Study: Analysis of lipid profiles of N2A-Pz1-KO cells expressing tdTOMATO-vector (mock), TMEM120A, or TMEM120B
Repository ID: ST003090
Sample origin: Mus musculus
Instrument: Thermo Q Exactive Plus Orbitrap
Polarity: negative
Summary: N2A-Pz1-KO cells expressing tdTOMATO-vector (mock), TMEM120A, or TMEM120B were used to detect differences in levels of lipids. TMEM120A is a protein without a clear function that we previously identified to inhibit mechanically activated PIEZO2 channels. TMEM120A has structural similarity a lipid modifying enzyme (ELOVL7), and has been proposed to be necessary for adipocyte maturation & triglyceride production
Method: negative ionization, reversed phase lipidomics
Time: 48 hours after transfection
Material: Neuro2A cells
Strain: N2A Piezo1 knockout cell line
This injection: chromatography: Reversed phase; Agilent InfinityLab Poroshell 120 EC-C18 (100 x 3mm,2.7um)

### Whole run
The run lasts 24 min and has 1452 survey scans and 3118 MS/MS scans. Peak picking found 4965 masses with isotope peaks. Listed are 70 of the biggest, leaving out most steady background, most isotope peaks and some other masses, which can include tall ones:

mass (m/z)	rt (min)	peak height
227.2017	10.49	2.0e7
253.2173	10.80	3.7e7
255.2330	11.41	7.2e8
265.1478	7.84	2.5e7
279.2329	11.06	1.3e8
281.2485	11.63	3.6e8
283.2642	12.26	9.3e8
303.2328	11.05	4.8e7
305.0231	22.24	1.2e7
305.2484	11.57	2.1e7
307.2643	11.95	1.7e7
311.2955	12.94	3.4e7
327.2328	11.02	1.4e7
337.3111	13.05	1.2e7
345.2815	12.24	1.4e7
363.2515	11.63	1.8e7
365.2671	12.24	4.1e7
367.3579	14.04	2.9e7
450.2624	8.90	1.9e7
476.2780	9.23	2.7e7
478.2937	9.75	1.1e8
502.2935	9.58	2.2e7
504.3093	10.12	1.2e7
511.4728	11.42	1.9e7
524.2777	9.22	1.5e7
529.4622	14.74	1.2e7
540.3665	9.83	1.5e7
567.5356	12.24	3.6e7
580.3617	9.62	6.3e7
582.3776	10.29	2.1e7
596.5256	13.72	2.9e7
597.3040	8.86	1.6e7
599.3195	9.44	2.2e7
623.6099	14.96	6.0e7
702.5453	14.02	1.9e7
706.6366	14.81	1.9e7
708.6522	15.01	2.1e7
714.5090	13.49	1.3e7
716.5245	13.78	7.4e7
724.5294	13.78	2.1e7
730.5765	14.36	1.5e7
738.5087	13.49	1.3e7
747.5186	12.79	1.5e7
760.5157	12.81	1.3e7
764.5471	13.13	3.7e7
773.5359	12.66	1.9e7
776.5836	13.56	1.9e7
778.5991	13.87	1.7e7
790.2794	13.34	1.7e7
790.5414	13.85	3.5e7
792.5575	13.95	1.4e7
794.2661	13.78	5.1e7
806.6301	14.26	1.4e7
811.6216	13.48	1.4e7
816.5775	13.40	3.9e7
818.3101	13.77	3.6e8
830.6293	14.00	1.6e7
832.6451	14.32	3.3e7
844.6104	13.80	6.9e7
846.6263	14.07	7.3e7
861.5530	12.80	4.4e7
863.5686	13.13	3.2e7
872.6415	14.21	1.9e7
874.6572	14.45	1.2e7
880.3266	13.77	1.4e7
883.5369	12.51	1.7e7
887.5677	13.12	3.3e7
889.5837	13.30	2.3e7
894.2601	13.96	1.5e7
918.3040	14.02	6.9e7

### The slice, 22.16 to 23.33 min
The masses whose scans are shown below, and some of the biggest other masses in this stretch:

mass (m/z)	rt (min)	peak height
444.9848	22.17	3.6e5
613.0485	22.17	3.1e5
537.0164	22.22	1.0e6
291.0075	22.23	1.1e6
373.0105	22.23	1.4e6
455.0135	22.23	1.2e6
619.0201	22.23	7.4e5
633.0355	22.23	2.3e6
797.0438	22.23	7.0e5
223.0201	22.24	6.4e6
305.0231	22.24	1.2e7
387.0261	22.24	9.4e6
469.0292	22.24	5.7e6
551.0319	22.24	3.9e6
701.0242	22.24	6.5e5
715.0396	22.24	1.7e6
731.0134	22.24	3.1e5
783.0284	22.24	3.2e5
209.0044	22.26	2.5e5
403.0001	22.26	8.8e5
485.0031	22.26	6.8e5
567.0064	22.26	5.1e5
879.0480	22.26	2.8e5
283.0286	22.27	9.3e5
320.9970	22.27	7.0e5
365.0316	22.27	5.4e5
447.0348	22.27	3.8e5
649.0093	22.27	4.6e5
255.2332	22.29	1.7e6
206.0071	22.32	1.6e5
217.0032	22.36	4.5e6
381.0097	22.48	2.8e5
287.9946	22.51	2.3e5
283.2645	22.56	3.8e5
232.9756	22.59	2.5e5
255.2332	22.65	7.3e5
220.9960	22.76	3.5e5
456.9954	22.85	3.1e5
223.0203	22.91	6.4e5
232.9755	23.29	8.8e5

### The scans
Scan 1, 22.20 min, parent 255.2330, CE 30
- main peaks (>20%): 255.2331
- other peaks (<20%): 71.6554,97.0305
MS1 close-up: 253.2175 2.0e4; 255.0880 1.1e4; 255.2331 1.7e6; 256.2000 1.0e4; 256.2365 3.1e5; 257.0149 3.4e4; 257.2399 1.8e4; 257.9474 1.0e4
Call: Tentative composition C16H31O2-. This scan alone may not settle the call.

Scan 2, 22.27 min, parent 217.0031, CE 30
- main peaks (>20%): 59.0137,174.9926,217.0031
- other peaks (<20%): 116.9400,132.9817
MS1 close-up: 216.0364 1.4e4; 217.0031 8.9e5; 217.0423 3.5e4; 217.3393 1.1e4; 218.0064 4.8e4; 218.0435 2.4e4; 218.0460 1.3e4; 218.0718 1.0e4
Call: Losses from the precursor: C2H2O to 174.9926. Small ions: 59.0137 C2H3O2-. Ranked ion formulas (unconfirmed): C4H11O6P2- 0.22; C6H6N2O5P- 0.10. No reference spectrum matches.

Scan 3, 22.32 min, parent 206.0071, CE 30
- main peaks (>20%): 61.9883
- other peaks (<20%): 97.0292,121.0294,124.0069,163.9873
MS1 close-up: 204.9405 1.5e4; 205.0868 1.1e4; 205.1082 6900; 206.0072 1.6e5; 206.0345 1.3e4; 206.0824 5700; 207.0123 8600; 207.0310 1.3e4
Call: Ranked ion formulas (unconfirmed): C7H3F3NO3- 0.10. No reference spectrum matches.

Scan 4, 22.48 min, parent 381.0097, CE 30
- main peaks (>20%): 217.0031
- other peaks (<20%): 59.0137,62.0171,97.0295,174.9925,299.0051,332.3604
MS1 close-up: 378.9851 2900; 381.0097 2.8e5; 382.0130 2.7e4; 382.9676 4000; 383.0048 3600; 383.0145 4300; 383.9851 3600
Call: Ranked ion formulas (unconfirmed): C9H10N4O11P- 0.65. Top candidate: [M-H]- of C9H11N4O11P. Assuming C9H10N4O11P-: fragment formulas: 217.0031 C6H6N2O5P-, 174.9925 C4H4N2O4P-, 59.0137 C2H3O2-. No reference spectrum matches.

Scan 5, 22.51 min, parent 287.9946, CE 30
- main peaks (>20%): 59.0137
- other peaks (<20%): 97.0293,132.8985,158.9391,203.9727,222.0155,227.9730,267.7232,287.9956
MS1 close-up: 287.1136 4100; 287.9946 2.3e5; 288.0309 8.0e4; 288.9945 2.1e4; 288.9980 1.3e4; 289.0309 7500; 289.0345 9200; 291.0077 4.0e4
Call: Losses from the precursor: C2H4O2 to 227.9730. Small ions: 59.0137 C2H3O2-. Ranked ion formulas (unconfirmed): C8H6N3O7S- 0.29; C6H11NO8PS- 0.14. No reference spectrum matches.

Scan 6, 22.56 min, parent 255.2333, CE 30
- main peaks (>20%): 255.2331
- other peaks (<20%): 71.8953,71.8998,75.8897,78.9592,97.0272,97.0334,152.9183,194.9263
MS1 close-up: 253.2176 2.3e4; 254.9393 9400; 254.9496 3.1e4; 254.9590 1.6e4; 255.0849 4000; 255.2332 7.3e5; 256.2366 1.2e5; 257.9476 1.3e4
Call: Tentative composition C16H31O2-.

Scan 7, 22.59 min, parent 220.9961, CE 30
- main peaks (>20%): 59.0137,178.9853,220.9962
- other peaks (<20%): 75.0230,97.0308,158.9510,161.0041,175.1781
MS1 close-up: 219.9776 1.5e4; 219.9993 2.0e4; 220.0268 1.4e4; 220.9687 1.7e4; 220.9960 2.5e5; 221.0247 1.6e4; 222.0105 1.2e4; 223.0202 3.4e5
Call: Losses from the precursor: C2H2O to 178.9853. Small ions: 59.0137 C2H3O2-. Ranked ion formulas (unconfirmed): C7H9O4S2- 0.19; C5H6N2O6P- 0.09. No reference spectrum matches.

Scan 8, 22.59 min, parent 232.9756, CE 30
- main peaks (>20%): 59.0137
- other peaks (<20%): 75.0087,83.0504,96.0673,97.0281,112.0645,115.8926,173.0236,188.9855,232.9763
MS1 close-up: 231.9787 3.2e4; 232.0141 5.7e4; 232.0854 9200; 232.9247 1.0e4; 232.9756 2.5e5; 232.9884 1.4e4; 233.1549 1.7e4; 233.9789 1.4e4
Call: Losses from the precursor: CO2 to 188.9855. Small ions: 59.0137 C2H3O2-. Ranked ion formulas (unconfirmed): C7H5O7S- 0.35. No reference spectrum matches.

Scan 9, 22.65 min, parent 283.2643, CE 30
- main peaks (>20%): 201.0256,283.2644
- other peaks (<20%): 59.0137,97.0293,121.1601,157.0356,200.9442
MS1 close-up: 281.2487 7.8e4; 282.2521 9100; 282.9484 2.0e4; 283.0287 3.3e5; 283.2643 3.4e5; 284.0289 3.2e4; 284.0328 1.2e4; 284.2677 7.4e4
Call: Tentative composition C18H35O2-. The spectrum may be mixed.

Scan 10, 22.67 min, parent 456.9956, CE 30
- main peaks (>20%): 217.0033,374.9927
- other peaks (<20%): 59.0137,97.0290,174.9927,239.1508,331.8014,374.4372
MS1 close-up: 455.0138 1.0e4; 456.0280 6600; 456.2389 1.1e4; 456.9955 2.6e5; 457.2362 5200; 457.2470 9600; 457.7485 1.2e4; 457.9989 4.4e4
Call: Likely metal adduct ion. Confidence 0.57.

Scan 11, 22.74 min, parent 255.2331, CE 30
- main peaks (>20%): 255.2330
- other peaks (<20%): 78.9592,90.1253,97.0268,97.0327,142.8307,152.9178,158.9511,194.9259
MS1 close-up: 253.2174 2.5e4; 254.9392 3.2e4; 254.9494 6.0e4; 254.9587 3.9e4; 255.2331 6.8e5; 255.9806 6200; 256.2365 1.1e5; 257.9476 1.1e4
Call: Tentative composition C16H31O2-.

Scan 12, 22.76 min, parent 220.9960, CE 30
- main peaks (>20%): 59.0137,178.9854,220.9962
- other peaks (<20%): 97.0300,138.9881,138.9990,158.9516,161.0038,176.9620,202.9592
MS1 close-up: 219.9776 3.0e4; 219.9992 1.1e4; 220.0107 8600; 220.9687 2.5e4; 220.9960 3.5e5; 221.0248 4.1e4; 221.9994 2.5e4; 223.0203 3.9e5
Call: Losses from the precursor: C2H2O to 178.9854. Small ions: 59.0137 C2H3O2-. Ranked ion formulas (unconfirmed): C7H9O4S2- 0.12. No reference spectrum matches.

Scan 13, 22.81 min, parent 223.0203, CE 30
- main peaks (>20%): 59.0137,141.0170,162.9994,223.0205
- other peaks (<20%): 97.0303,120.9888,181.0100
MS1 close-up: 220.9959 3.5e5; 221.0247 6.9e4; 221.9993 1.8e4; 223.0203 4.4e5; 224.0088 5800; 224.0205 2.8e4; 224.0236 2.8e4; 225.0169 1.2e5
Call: Reads as salt cluster ion (C6H9O6Na2-). Confidence 0.97.

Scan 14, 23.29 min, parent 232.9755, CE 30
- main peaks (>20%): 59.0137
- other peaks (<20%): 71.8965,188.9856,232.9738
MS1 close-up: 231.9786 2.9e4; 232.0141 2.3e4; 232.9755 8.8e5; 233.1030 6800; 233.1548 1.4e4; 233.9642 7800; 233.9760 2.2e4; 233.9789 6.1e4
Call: Losses from the precursor: CO2 to 188.9856. Small ions: 59.0137 C2H3O2-. Ranked ion formulas (unconfirmed): C7H5O7S- 0.53. Top candidate: [M-H]- of C7H6O7S. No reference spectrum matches.

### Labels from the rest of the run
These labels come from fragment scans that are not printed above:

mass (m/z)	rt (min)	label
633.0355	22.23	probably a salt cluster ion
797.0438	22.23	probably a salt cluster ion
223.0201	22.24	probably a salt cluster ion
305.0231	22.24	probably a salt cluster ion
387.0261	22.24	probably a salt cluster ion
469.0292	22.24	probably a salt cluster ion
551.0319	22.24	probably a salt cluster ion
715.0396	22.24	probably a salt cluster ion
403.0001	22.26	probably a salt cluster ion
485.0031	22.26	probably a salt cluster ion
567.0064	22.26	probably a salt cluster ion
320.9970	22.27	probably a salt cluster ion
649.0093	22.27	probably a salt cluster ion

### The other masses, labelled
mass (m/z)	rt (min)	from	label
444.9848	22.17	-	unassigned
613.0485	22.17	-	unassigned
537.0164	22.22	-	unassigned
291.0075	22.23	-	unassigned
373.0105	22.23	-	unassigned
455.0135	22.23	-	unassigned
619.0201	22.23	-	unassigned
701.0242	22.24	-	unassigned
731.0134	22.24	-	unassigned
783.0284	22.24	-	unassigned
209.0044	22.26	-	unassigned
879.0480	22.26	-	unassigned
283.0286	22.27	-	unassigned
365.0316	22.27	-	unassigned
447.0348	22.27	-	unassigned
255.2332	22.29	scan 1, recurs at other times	tentatively C16H31O2- (perhaps background, or a peak's tail)
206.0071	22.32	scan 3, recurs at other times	unassigned (perhaps background, or a peak's tail)
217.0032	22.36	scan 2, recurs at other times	unassigned (perhaps background, or a peak's tail)
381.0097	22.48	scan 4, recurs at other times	unassigned (perhaps background, or a peak's tail)
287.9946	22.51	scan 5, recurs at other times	unassigned (perhaps background, or a peak's tail)
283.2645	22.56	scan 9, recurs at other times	tentatively C18H35O2- (the spectrum may be mixed) (perhaps background, or a peak's tail)
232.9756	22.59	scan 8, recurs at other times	unassigned (perhaps background, or a peak's tail)
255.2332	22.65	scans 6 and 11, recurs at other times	tentatively C16H31O2- (perhaps background, or a peak's tail)
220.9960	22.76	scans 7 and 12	unassigned
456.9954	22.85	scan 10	probably a metal adduct ion
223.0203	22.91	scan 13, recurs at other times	probably a salt cluster ion (perhaps background, or a peak's tail)
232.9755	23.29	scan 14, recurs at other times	unassigned (perhaps background, or a peak's tail)